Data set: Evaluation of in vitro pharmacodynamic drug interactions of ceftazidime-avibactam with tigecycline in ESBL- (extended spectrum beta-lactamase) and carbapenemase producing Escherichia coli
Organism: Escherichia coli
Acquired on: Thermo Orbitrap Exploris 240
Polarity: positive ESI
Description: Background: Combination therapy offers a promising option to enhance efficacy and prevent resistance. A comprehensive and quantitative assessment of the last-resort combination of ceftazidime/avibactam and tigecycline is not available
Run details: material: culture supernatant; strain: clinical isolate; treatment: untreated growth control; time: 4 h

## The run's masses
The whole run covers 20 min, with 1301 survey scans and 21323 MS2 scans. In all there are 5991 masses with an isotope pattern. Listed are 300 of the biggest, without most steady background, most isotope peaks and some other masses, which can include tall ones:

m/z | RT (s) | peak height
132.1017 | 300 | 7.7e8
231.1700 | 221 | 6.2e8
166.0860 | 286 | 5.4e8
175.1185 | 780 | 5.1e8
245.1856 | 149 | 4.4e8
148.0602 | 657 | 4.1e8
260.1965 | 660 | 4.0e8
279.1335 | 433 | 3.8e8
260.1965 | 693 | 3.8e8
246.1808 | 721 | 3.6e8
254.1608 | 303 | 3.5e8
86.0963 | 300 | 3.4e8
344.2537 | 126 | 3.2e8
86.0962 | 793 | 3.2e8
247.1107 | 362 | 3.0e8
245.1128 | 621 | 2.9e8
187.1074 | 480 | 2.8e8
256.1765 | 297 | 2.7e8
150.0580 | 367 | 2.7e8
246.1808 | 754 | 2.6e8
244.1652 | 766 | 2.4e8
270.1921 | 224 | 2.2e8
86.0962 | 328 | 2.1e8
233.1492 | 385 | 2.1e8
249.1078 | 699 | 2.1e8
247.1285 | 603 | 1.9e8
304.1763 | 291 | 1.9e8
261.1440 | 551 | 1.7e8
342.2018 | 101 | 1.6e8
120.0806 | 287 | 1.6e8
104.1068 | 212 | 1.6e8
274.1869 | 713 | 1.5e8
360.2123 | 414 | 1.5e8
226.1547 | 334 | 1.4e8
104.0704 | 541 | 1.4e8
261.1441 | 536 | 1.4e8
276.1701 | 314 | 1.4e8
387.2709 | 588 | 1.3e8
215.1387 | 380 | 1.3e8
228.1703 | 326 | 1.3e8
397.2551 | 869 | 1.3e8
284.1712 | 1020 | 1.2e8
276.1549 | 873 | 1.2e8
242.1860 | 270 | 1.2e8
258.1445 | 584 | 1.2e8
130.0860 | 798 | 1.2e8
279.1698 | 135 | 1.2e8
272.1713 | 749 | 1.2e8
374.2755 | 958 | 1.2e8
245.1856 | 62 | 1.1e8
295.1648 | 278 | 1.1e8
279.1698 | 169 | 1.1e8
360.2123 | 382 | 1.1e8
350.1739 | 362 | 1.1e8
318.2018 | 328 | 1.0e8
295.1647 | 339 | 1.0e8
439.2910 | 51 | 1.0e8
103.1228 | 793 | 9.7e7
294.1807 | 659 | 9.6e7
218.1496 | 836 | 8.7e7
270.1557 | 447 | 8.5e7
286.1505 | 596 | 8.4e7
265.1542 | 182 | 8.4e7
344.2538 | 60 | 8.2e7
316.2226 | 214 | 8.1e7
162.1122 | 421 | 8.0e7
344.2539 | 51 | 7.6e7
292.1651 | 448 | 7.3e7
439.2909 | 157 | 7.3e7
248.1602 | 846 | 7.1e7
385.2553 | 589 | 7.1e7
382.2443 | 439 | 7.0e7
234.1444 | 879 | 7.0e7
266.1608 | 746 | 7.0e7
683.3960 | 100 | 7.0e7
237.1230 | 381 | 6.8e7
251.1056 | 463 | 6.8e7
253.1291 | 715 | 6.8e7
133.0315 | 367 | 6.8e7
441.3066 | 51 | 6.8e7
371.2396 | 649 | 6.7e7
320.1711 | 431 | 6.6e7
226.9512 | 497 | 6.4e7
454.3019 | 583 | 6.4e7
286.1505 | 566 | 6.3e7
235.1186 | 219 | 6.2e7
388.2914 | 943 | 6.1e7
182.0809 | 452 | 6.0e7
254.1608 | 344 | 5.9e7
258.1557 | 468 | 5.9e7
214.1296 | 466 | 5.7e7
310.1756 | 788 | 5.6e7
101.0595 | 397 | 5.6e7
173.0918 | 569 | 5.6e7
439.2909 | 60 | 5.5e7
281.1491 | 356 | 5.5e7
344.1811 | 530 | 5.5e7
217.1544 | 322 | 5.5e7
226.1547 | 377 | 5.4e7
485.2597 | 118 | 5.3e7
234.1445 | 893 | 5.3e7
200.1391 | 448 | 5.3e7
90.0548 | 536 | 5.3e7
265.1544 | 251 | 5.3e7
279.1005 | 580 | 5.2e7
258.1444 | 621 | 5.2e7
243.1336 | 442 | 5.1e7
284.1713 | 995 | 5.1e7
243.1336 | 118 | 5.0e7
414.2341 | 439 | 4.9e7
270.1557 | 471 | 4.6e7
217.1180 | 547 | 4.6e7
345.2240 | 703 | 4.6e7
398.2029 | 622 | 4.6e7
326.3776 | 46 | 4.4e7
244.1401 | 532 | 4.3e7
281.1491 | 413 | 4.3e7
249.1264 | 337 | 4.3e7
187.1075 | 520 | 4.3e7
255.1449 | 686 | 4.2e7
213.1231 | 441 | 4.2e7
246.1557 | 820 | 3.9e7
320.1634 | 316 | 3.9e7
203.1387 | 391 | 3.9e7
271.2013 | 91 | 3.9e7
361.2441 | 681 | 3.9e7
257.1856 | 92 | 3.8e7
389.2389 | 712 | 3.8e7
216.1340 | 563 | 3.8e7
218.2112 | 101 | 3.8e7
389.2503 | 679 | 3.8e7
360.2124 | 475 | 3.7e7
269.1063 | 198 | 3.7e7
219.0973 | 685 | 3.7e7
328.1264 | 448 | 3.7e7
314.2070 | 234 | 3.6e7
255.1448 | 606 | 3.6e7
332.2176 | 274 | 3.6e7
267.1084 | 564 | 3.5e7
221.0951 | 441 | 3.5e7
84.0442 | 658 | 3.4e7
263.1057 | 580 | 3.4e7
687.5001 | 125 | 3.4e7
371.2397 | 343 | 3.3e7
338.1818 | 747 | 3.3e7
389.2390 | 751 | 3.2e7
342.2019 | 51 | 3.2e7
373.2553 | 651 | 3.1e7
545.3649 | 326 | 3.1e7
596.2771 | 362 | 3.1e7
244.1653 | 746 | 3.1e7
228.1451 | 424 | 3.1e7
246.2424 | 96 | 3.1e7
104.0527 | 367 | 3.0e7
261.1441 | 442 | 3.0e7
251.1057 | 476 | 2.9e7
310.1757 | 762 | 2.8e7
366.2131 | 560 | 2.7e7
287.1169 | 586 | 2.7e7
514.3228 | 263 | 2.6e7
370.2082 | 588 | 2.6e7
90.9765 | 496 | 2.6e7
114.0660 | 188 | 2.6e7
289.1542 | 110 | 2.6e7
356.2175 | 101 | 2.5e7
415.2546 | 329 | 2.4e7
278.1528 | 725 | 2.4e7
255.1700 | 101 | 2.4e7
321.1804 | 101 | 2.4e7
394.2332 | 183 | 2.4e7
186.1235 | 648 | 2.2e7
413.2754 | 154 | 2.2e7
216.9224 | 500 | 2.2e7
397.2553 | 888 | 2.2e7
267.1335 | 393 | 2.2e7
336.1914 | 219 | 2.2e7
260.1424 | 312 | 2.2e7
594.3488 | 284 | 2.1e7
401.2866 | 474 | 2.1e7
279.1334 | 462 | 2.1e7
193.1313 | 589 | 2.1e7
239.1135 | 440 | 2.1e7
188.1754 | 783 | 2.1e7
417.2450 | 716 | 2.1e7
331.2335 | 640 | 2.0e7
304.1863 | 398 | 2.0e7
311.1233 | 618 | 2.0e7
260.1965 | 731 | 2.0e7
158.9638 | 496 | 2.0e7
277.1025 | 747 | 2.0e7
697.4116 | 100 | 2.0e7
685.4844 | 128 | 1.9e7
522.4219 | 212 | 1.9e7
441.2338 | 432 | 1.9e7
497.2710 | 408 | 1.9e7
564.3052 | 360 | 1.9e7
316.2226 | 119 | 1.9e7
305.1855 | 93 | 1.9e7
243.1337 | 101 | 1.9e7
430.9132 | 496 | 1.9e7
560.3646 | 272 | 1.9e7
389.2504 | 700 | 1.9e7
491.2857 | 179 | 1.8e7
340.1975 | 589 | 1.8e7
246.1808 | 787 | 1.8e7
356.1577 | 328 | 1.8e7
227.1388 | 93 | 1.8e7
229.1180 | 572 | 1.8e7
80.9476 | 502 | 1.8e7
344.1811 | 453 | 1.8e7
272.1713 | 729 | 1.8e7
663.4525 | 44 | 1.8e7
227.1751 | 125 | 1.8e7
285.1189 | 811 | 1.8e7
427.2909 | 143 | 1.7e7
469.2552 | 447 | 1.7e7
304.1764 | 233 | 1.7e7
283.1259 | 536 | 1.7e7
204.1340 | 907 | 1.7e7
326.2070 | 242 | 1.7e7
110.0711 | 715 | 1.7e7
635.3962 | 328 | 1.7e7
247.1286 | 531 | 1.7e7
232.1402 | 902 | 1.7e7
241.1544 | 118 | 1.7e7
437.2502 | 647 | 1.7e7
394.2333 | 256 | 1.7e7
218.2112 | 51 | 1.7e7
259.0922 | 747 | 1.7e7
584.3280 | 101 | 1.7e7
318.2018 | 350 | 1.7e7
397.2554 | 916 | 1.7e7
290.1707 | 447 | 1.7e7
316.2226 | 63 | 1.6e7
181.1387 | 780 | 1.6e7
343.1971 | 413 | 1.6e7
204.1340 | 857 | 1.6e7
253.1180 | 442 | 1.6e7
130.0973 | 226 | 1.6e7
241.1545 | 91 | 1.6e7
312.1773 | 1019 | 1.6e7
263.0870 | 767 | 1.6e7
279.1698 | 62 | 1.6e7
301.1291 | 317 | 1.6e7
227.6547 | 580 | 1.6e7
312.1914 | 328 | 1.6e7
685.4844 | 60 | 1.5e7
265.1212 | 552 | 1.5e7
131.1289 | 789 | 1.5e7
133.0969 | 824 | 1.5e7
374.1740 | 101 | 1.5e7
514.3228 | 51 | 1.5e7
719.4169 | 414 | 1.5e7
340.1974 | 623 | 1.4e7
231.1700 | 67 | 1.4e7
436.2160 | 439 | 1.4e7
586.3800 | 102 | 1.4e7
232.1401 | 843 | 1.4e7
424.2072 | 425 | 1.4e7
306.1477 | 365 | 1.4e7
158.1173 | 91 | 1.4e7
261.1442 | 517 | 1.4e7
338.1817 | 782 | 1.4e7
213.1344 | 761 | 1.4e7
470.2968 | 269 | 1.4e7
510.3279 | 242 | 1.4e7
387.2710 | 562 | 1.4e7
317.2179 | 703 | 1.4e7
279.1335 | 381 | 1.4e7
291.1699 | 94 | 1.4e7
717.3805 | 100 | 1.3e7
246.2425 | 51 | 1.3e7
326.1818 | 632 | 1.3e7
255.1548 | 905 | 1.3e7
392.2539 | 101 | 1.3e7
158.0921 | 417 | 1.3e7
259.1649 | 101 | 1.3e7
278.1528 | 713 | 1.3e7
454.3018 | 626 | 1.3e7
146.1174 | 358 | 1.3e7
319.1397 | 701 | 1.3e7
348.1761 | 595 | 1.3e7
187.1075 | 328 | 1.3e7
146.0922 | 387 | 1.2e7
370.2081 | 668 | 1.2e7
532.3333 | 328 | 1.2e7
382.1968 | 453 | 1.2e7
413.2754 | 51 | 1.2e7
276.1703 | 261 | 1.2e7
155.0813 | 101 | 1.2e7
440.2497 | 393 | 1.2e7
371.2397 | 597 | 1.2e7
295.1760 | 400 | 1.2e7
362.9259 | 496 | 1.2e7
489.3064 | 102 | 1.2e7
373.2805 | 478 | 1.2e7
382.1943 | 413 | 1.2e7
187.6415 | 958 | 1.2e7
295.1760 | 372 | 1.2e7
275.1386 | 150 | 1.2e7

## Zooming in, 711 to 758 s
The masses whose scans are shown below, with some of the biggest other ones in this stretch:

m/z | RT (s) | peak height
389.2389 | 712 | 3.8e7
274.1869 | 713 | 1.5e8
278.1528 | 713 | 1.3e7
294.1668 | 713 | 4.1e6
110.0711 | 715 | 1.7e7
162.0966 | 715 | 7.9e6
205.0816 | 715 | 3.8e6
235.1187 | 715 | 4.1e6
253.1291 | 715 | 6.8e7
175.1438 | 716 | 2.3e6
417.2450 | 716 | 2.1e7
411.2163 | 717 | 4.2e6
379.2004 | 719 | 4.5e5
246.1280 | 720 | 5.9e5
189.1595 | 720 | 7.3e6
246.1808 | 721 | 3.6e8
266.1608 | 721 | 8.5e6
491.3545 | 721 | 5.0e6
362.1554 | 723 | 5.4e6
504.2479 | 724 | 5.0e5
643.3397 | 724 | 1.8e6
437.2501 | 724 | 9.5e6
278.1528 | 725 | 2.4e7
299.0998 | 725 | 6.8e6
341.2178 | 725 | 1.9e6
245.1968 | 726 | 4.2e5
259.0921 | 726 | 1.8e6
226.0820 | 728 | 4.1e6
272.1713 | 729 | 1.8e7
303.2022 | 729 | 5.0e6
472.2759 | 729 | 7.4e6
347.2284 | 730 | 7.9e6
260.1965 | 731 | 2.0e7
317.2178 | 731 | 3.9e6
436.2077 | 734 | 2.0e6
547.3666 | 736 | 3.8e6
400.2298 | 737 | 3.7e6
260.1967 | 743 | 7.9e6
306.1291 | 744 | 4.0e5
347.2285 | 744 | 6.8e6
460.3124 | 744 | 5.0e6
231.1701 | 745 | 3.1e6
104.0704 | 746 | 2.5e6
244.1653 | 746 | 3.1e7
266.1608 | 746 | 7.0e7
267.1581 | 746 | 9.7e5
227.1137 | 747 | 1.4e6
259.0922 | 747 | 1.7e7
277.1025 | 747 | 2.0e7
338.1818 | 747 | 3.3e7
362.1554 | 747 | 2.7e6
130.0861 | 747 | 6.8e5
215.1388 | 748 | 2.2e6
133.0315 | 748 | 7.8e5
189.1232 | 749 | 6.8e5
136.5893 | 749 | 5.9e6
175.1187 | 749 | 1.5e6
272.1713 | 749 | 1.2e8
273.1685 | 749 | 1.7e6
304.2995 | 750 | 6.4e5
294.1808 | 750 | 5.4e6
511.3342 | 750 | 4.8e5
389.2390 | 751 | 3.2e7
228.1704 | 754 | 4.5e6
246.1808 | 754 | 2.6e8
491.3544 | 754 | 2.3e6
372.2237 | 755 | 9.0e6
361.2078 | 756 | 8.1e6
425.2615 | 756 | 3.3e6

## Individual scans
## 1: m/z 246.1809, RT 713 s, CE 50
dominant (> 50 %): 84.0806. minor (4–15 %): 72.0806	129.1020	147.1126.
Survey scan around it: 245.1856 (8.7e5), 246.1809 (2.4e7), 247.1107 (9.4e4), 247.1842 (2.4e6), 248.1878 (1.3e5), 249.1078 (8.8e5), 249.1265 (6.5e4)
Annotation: C11H24N3O3+; most likely C11H23N3O3 as [M+H]+. No structure assigned. Class: Carboxylic acids and derivatives.
Fragment ions:
  147.1126 C6H15N2O2+ (loss of C5H9NO)
  129.1020 C6H13N2O+ (loss of C5H11NO2)
  84.0806 C5H10N+ (loss of C6H14N2O3)
  72.0806 C4H10N+ (loss of C7H14N2O3)

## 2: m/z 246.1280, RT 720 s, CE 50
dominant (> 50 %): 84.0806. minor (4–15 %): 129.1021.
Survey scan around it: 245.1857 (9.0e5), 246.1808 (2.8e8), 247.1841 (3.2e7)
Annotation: Low-mass fragments fit 84.0806 C5H10N+. Often a marker: 84.0806 (lysine or pipecolate immonium); isomers are possible. Ranked ion formulas (unconfirmed): C18H16N+ 0.41. The spectrum may be mixed.

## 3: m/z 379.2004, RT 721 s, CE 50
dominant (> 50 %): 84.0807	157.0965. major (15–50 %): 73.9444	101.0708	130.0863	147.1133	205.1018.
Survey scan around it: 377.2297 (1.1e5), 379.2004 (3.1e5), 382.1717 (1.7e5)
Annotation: Ion formula probably C15H31N4O5S+.
Fragment ions:
  157.0965 C7H13N2O2+
  147.1133 C6H15N2O2+
  130.0863 C6H12NO2+
  101.0708 C4H9N2O+
  84.0807 C5H10N+
Chance of each structure for C15H30N4O5S [M+H]+:
  Thr-Met-Lys, CSCCC(NC(=O)C(N)C(C)O)C(=O)NC(CCCCN)C(=O)O 0.11
  Met-Thr-Lys, CSCCC(N)C(=O)NC(C(=O)NC(CCCCN)C(=O)O)C(C)O 0.04
  none of these 0.85

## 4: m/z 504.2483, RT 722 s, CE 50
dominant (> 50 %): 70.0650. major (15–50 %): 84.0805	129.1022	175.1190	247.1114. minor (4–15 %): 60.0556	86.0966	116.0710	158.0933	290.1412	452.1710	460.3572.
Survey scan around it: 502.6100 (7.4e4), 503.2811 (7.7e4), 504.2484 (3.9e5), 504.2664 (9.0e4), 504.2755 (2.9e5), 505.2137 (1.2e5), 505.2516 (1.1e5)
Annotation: C21H38N5O7S+; most likely C21H37N5O7S as [M+H]+. No structure assigned. Class: Polypeptides.
Fragment ions:
  290.1412 C13H24NO4S+
  175.1190 C6H15N4O2+
  129.1022 C6H13N2O+
  116.0710 C5H10NO2+
  86.0966 C5H12N+
  84.0805 C5H10N+
  70.0650 C4H8N+

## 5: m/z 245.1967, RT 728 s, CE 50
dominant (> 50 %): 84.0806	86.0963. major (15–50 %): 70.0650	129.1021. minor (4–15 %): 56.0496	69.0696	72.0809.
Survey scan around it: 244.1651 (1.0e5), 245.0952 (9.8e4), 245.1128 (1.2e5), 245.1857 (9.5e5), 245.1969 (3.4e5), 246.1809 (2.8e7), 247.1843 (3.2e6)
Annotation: The ion is C11H25N4O2+. Class: Carboxylic acids and derivatives.
Fragment ions:
  129.1021 C6H13N2O+ (loss of C5H12N2O)
  86.0963 C5H12N+ (loss of C6H13N3O2)
  84.0806 C5H10N+ (loss of C6H15N3O2)
  72.0809 C4H10N+ (loss of C7H15N3O2)
  70.0650 C4H8N+ (loss of C7H17N3O2)
  69.0696 C5H9+ (loss of C6H16N4O2)
  56.0496 C3H6N+ (loss of C8H19N3O2)

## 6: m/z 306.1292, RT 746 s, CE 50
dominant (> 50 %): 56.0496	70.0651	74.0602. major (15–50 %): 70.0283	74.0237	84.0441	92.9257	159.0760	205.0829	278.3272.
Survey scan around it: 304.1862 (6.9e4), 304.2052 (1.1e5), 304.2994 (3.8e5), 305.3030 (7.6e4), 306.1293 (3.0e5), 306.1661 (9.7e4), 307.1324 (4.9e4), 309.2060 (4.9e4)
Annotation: C11H20N3O7+; most likely C11H19N3O7 as [M+H]+. No structure assigned.
Fragment ions:
  159.0760 C6H11N2O3+ (loss of C5H9NO4)
  84.0441 C4H6NO+
  74.0602 C3H8NO+
  74.0237 C2H4NO2+
  70.0651 C4H8N+
  70.0283 C3H4NO+
  56.0496 C3H6N+

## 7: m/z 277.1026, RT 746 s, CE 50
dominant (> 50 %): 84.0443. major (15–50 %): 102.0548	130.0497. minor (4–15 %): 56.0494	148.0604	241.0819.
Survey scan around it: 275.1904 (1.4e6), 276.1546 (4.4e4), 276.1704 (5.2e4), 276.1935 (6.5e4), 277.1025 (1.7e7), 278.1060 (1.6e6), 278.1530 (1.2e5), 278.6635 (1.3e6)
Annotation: C10H17N2O7+; most likely C10H16N2O7 as [M+H]+. No structure assigned. Class: Carboxylic acids and derivatives.
Fragment ions:
  241.0819 C10H13N2O5+ (loss of 2 H2O)
  148.0604 C5H10NO4+ (loss of C5H7NO3)
  130.0497 C5H8NO3+ (loss of C5H9NO4)
  102.0548 C4H8NO2+ (loss of C6H9NO5)
  84.0443 C4H6NO+ (loss of C6H11NO6)
  56.0494 C3H6N+
Chance of each structure for C10H16N2O7 [M+H]+:
  Glu-glu, NC(CCC(=O)O)C(=O)NC(CCC(=O)O)C(=O)O 0.19
  .gamma.-Glutamyl-L-glutamic Acid, NC(CCC(=O)NC(CCC(=O)O)C(=O)O)C(=O)O 0.04
  none of these 0.77

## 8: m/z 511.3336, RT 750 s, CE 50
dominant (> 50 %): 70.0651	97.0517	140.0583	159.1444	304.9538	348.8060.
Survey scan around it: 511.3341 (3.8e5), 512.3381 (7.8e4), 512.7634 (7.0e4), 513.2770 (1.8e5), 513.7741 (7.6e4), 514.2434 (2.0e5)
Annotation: The ion is C23H43N8O5+. This ion alone may not settle the call.
Fragment ions:
  140.0583 C6H8N2O2+•
  70.0651 C4H8N+

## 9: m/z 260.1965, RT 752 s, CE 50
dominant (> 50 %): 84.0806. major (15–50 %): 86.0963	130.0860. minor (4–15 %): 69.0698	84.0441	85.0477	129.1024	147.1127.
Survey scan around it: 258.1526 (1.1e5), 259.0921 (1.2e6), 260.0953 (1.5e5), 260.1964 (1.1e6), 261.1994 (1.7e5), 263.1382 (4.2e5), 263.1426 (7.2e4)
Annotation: [M+H]+ of C12H25N3O3. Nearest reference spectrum H-Lys-Leu-OH, CC(C)CC(NC(=O)C(N)CCCCN)C(=O)O; the fit is partial, so an isomer is as likely. The spectrum does not separate it from Lysyl-Isoleucine (CCC(C)C(NC(=O)C(N)CCCCN)C(=O)O). (Organic acids and derivatives / Carboxylic acids and derivatives).
Fragment ions:
  147.1127 C6H15N2O2+ (loss of C6H11NO)
  130.0860 C6H12NO2+ (loss of C6H14N2O)
  129.1024 C6H13N2O+ (loss of C6H13NO2)
  86.0963 C5H12N+ (loss of C7H14N2O3)
  84.0806 C5H10N+ (loss of C7H16N2O3)

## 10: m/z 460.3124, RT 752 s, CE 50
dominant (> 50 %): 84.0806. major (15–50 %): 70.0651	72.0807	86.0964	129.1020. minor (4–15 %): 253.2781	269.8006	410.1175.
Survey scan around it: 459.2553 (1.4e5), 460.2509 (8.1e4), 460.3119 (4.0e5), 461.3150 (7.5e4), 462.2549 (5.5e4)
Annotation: C21H42N5O6+; most likely C21H41N5O6 as [M+H]+. No structure assigned. Class: Polypeptides.
Fragment ions:
  129.1020 C6H13N2O+
  86.0964 C5H12N+
  84.0806 C5H10N+
  72.0807 C4H10N+
  70.0651 C4H8N+

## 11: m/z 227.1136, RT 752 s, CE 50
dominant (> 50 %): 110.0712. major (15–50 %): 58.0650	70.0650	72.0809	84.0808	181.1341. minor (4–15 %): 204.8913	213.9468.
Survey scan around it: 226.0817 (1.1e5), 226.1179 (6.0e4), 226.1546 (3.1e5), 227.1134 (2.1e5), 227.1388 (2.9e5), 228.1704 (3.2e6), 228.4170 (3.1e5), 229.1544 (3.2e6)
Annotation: The ion is C9H15N4O3+. Class: Carboxylic acids and derivatives. May be an in-source fragment.
Fragment ions:
  110.0712 C5H8N3+ (loss of C4H7NO3)
  84.0808 C5H10N+ (loss of C4H5N3O3)
  72.0809 C4H10N+ (loss of C5H5N3O3)
  70.0650 C4H8N+ (loss of C5H7N3O3)
  58.0650 C3H8N+ (loss of C6H7N3O3)

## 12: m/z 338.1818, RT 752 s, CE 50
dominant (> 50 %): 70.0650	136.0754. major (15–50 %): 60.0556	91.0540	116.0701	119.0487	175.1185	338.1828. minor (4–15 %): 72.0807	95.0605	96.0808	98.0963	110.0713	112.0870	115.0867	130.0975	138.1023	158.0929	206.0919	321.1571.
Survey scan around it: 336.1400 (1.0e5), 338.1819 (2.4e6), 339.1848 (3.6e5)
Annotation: [M+H]+ of C15H23N5O4; probably Kyotorphin, N=C(N)NCCCC(NC(=O)C(N)Cc1ccc(O)cc1)C(=O)O or a near isomer. Class: Carboxylic acids and derivatives.
Fragment ions:
  338.1828 C15H24N5O4+ precursor
  206.0919 C10H12N3O2+ (loss of C5H12N2O2)
  175.1185 C6H15N4O2+ (loss of C9H9NO2)
  158.0929 C6H12N3O2+ (loss of C9H12N2O2)
  138.1023 C7H12N3+
  136.0754 C8H10NO+
  130.0975 C5H12N3O+
  119.0487 C8H7O+
  116.0701 C5H10NO2+
  115.0867 C5H11N2O+
  112.0870 C5H10N3+
  110.0713 C5H8N3+
  98.0963 C6H12N+
  96.0808 C6H10N+
  95.0605 C5H7N2+
  91.0540 C7H7+
  72.0807 C4H10N+
  70.0650 C4H8N+

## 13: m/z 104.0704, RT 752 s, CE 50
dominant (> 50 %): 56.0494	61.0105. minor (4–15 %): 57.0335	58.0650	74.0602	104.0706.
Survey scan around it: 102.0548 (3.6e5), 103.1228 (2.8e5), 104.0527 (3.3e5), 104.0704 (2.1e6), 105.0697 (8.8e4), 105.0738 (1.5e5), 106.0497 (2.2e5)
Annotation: C4H10NO2+; most likely C4H9NO2 as [M+H]+. No structure assigned.
Fragment ions:
  104.0706 C4H10NO2+ precursor
  74.0602 C3H8NO+ (loss of CH2O)
  58.0650 C3H8N+ (loss of CH2O2)
  57.0335 C3H5O+ (loss of CH5NO)
  56.0494 C3H6N+ (loss of CH4O2)
Chance of each structure for C4H9NO2 [M+H]+:
  (3-aminooxetan-3-yl)methanol, NC1(CO)COC1 0.11
  none of these 0.89

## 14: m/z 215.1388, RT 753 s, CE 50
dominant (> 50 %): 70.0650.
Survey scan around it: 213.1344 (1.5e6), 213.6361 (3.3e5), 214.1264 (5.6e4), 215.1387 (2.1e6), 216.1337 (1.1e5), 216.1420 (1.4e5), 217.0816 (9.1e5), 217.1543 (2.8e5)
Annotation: [M+H]+ of C10H18N2O3; probably H-Pro-Val-OH, CC(C)C(NC(=O)C1CCCN1)C(=O)O or a near isomer. Class: Carboxylic acids and derivatives.
Fragment ions:
  70.0650 C4H8N+ (loss of C6H11NO3)

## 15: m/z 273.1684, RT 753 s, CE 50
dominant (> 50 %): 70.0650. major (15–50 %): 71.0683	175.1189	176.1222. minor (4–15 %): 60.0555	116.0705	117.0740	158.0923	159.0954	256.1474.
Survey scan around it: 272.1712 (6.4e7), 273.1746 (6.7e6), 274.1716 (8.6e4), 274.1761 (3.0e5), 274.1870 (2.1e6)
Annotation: Low-mass fragments fit 70.0650 C4H8N+. Often a marker: 70.0650 (proline immonium); isomers are possible. The spectrum may be mixed.

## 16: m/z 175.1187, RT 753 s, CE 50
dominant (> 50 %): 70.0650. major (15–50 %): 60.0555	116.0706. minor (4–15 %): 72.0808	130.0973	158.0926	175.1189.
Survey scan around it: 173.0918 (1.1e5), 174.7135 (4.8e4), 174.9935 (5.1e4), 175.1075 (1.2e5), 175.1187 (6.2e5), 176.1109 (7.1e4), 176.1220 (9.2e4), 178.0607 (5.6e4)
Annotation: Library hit: Arginine; C6H14N4O2; [M+H]+; N=C(N)NCCCC(N)C(=O)O. Stereochemistry is not determined. Class: Carboxylic acids and derivatives.
Fragment ions:
  175.1189 C6H15N4O2+ precursor
  158.0926 C6H12N3O2+ (loss of NH3)
  130.0973 C5H12N3O+ (loss of CH3NO)
  116.0706 C5H10NO2+ (*CCCC(N)C(=O)O)
  72.0808 C4H10N+ (loss of C2H5N3O2)
  70.0650 C4H8N+ (loss of C2H7N3O2)

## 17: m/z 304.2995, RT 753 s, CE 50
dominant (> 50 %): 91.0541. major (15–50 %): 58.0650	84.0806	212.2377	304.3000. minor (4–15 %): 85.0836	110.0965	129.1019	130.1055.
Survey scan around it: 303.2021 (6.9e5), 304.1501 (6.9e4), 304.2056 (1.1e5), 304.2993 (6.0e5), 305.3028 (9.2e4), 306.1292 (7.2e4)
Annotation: The ion is C21H38N+. Class: Benzene and substituted derivatives.
Fragment ions:
  304.3000 C21H38N+ precursor
  212.2377 C14H30N+ (loss of C7H8)
  110.0965 C7H12N+ (loss of C14H26)
  91.0541 C7H7+
  84.0806 C5H10N+
  58.0650 C3H8N+

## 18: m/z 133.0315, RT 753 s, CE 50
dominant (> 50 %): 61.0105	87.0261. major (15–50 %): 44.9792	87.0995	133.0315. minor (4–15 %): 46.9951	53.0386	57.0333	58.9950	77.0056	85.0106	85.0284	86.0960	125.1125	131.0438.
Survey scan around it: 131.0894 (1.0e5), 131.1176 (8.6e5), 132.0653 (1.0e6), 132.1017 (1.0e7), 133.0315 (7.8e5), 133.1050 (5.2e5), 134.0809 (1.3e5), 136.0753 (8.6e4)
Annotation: The ion is C5H9O2S+.
Fragment ions:
  133.0315 C5H9O2S+ precursor
  87.0261 C4H7S+ (loss of CH2O2)
  85.0284 C4H5O2+ (loss of CH4S)
  85.0106 C4H5S+ (loss of CH4O2)
  77.0056 C2H5OS+ (loss of C3H4O)
  61.0105 C2H5S+ (loss of C3H4O2)
  58.9950 C2H3S+ (loss of C3H6O2)
  57.0333 C3H5O+ (loss of C2H4OS)
  53.0386 C4H5+ (loss of CH4O2S)
  46.9951 CH3S+ (loss of C4H6O2)
  44.9792 CHS+ (loss of C4H8O2)

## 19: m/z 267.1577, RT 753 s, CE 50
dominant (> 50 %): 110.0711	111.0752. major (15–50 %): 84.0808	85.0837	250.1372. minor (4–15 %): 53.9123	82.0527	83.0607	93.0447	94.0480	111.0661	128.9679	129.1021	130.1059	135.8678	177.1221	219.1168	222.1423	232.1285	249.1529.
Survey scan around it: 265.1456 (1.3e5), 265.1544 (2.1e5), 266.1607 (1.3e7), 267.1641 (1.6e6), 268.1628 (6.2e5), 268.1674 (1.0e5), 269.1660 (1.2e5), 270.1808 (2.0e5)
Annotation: Low-mass fragments fit 129.1021 C6H13N2O+, 111.0661 C4H7N4+, 110.0711 C5H8N3+, 93.0447 C5H5N2+, 84.0808 C5H10N+, 83.0607 C4H7N2+. Often a marker: 110.0711 (histidine immonium), 84.0808 (lysine or pipecolate immonium); isomers are possible. The spectrum may be mixed.

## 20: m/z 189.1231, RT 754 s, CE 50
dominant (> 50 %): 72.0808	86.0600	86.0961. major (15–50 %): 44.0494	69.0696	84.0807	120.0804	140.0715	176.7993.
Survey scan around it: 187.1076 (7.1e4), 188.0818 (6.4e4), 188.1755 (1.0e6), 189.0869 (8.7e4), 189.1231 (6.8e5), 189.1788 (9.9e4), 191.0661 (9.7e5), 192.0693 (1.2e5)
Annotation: The ion is C8H17N2O3+. Class: Carboxylic acids and derivatives. May be an in-source fragment.
Fragment ions:
  86.0961 C5H12N+ (loss of C3H5NO3)
  86.0600 C4H8NO+ (loss of C4H9NO2)
  84.0807 C5H10N+ (loss of C3H7NO3)
  72.0808 C4H10N+ (loss of C4H7NO3)
  69.0696 C5H9+ (loss of C3H8N2O3)
  44.0494 C2H6N+ (loss of C6H11NO3)

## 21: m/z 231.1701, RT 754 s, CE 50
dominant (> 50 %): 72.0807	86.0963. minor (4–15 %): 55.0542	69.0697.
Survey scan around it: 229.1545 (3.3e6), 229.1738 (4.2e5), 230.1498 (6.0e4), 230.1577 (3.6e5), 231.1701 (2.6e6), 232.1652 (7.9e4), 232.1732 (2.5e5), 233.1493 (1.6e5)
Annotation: [M+H]+ of C11H22N2O3; a weak lead is ValylIsoleucine, CCC(C)C(NC(=O)C(N)C(C)C)C(=O)O or something close to it. Class: Carboxylic acids and derivatives.
Fragment ions:
  86.0963 C5H12N+ (loss of C6H11NO3)
  72.0807 C4H10N+ (loss of C7H13NO3)
  69.0697 C5H9+ (loss of C6H14N2O3)
  55.0542 C4H7+ (loss of C7H16N2O3)

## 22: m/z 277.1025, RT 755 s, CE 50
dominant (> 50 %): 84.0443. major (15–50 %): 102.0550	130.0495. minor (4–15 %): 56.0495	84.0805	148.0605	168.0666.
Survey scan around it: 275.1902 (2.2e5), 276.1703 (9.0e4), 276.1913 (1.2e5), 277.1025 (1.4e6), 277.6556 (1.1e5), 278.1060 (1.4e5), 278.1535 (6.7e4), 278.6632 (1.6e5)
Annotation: [M+H]+ of C10H16N2O7; a weak lead is Glu-glu, NC(CCC(=O)O)C(=O)NC(CCC(=O)O)C(=O)O or something close to it. Class: Carboxylic acids and derivatives.
Fragment ions:
  148.0605 C5H10NO4+ (loss of C5H7NO3)
  130.0495 C5H8NO3+ (loss of C5H9NO4)
  102.0550 C4H8NO2+ (loss of C6H9NO5)
  84.0805 C5H10N+ (loss of C5H7NO7)
  84.0443 C4H6NO+ (loss of C6H11NO6)
  56.0495 C3H6N+

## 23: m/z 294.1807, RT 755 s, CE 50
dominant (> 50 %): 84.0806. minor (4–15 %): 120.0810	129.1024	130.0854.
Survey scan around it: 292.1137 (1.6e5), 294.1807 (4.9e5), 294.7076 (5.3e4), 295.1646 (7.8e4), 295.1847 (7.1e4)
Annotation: [M+H]+ of C15H23N3O3; a weak lead is Lysylphenylalanine, NCCCCC(N)C(=O)NC(Cc1ccccc1)C(=O)O or something close to it. Class: Carboxylic acids and derivatives.
Fragment ions:
  130.0854 C6H12NO2+ (loss of C9H12N2O)
  129.1024 C6H13N2O+ (loss of C9H11NO2)
  120.0810 C8H10N+ (loss of C7H14N2O3)
  84.0806 C5H10N+
Chance of each structure for C15H23N3O3 [M+H]+:
  Lysylphenylalanine, NCCCCC(N)C(=O)NC(Cc1ccccc1)C(=O)O 0.35
  phenylalanyllysine, NCCCCC(NC(=O)C(N)Cc1ccccc1)C(=O)O 0.06
  none of these 0.59

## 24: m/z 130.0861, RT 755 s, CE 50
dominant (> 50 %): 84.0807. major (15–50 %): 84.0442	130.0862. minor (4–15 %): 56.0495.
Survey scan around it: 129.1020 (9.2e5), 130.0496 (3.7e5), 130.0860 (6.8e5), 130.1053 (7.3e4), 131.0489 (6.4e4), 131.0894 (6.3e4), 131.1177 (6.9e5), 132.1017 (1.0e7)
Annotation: The ion is C6H12NO2+. Class: Carboxylic acids and derivatives. May be an in-source fragment.
Fragment ions:
  130.0862 C6H12NO2+ precursor
  84.0807 C5H10N+ (loss of CH2O2)
  84.0442 C4H6NO+ (loss of C2H6O)
  56.0495 C3H6N+ (loss of C3H6O2)

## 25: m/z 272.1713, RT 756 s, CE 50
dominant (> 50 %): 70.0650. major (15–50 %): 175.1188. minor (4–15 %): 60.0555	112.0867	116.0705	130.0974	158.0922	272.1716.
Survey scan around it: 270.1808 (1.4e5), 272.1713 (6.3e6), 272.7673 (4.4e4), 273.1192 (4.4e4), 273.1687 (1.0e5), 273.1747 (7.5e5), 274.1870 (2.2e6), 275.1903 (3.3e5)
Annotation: C11H22N5O3+; most likely C11H21N5O3 as [M+H]+. No structure assigned. Class: Carboxylic acids and derivatives.
Fragment ions:
  272.1716 C11H22N5O3+ precursor
  175.1188 C6H15N4O2+ (loss of C5H7NO)
  158.0922 C6H12N3O2+ (loss of C5H10N2O)
  130.0974 C5H12N3O+ (loss of C6H10N2O2)
  116.0705 C5H10NO2+ (loss of C6H12N4O)
  112.0867 C5H10N3+ (loss of C6H12N2O3)
  70.0650 C4H8N+
Chance of each structure for C11H21N5O3 [M+H]+:
  NC(N)=NCCCC(N)C(=O)N1CCCC1C(=O)O 0.40
  Prolylarginine, N=C(N)NCCCC(NC(=O)C1CCCN1)C(=O)O 0.07
  none of these 0.53

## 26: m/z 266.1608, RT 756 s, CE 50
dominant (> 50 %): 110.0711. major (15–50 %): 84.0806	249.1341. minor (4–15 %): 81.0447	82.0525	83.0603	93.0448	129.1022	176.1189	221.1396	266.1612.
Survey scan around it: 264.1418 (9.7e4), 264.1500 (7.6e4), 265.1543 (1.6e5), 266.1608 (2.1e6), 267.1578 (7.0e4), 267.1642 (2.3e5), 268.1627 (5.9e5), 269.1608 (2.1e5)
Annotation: The ion is C12H20N5O2+. Class: Carboxylic acids and derivatives.
Fragment ions:
  266.1612 C12H20N5O2+ precursor
  249.1341 C12H17N4O2+ (loss of NH3)
  176.1189 C10H14N3+ (loss of C2H6N2O2)
  129.1022 C6H13N2O+ (loss of C6H7N3O)
  110.0711 C5H8N3+ (loss of C7H12N2O2)
  93.0448 C5H5N2+ (loss of C7H15N3O2)
  84.0806 C5H10N+ (loss of C7H10N4O2)
  83.0603 C4H7N2+ (loss of C8H13N3O2)
  81.0447 C4H5N2+ (loss of C8H15N3O2)

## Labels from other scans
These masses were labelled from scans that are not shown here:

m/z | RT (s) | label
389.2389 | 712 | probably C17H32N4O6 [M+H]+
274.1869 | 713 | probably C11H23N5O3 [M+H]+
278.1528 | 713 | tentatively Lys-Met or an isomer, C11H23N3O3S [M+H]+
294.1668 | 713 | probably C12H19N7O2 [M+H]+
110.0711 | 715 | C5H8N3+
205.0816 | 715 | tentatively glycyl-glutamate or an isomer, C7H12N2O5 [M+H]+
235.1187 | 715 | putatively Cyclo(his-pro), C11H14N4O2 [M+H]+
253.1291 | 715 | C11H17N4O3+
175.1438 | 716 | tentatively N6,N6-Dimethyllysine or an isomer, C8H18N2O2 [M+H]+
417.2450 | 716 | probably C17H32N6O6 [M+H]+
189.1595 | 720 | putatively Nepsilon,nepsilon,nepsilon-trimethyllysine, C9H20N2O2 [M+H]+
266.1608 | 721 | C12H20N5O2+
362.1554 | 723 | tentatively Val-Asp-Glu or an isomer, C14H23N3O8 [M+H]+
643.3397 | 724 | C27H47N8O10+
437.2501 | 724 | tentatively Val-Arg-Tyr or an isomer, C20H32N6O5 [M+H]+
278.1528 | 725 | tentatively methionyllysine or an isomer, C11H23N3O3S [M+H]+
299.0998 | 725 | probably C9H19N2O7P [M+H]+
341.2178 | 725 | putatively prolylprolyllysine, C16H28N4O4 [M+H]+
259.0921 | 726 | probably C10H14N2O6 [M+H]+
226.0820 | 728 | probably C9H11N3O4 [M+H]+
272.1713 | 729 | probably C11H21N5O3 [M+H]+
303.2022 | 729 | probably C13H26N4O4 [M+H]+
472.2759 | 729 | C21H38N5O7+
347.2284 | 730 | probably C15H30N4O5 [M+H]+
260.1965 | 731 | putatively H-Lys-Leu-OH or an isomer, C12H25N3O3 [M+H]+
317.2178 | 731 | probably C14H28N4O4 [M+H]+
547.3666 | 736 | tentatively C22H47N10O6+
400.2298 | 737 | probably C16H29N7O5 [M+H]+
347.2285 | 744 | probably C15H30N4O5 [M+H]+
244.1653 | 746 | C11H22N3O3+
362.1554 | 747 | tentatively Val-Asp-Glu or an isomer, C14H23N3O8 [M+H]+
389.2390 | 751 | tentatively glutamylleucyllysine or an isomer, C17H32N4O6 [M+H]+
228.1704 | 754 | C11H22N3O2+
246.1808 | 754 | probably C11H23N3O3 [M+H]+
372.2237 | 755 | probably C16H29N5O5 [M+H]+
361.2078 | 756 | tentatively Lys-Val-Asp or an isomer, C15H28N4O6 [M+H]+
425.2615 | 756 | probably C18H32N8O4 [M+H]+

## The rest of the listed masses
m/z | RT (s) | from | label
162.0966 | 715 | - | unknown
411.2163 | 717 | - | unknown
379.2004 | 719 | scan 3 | tentatively C15H31N4O5S+
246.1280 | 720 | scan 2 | unknown
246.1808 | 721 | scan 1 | probably C11H23N3O3 [M+H]+
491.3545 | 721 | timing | probably [2M+H]+ of the molecule that gives 246.1808 (C11H23N3O3)
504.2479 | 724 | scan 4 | probably C21H37N5O7S [M+H]+
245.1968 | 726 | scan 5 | C11H25N4O2+
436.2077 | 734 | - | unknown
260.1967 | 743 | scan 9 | tentatively H-Lys-Leu-OH or an isomer, C12H25N3O3 [M+H]+
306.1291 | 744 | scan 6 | probably C11H19N3O7 [M+H]+
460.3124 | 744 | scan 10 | probably C21H41N5O6 [M+H]+
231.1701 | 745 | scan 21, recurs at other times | tentatively ValylIsoleucine or an isomer, C11H22N2O3 [M+H]+ (perhaps background, or a peak's tail)
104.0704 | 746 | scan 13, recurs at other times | probably C4H9NO2 [M+H]+ (perhaps background, or a peak's tail)
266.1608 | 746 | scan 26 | C12H20N5O2+
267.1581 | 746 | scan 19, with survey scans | probably an isotope peak of 266.1608
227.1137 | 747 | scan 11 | C9H15N4O3+
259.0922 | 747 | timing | probably [M+H-H2O]+ of the molecule that gives 277.1025 (tentatively Glu-glu or an isomer)
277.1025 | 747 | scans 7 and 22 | tentatively Glu-glu or an isomer, C10H16N2O7 [M+H]+
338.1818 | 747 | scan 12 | likely Kyotorphin or an isomer, C15H23N5O4 [M+H]+
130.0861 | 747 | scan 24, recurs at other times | C6H12NO2+ (perhaps background, or a peak's tail)
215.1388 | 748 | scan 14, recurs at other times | likely H-Pro-Val-OH or an isomer, C10H18N2O3 [M+H]+ (perhaps background, or a peak's tail)
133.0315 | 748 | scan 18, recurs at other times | C5H9O2S+ (perhaps background, or a peak's tail)
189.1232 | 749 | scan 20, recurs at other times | C8H17N2O3+ (perhaps background, or a peak's tail)
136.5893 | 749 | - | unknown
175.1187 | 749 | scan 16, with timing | putatively Arginine, C6H14N4O2 [M+H]+, though it may just be an in-source fragment of the molecule that gives 272.1713 (C11H21N5O3)
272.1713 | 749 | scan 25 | probably C11H21N5O3 [M+H]+
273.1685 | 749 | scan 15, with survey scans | probably an isotope peak of 272.1713
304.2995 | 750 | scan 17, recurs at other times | C21H38N+ (perhaps background, or a peak's tail)
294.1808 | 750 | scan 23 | tentatively Lysylphenylalanine or an isomer, C15H23N3O3 [M+H]+
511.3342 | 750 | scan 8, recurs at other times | probably C23H43N8O5+ (perhaps background, or a peak's tail)
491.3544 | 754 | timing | probably [2M+H]+ of the molecule that gives 246.1808 (C11H23N3O3)

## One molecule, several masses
- At 721 s, 2 masses probably come from one molecule, C11H23N3O3: 246.1808 [M+H]+ and 491.3545 [2M+H]+.
- At 747 s, 2 masses probably come from one molecule, tentatively Glu-glu or an isomer (C10H16N2O7): 277.1025 [M+H]+ and 259.0922 [M+H-H2O]+.
- At 754 s, 2 masses probably come from one molecule, C11H23N3O3: 246.1808 [M+H]+ and 491.3544 [2M+H]+.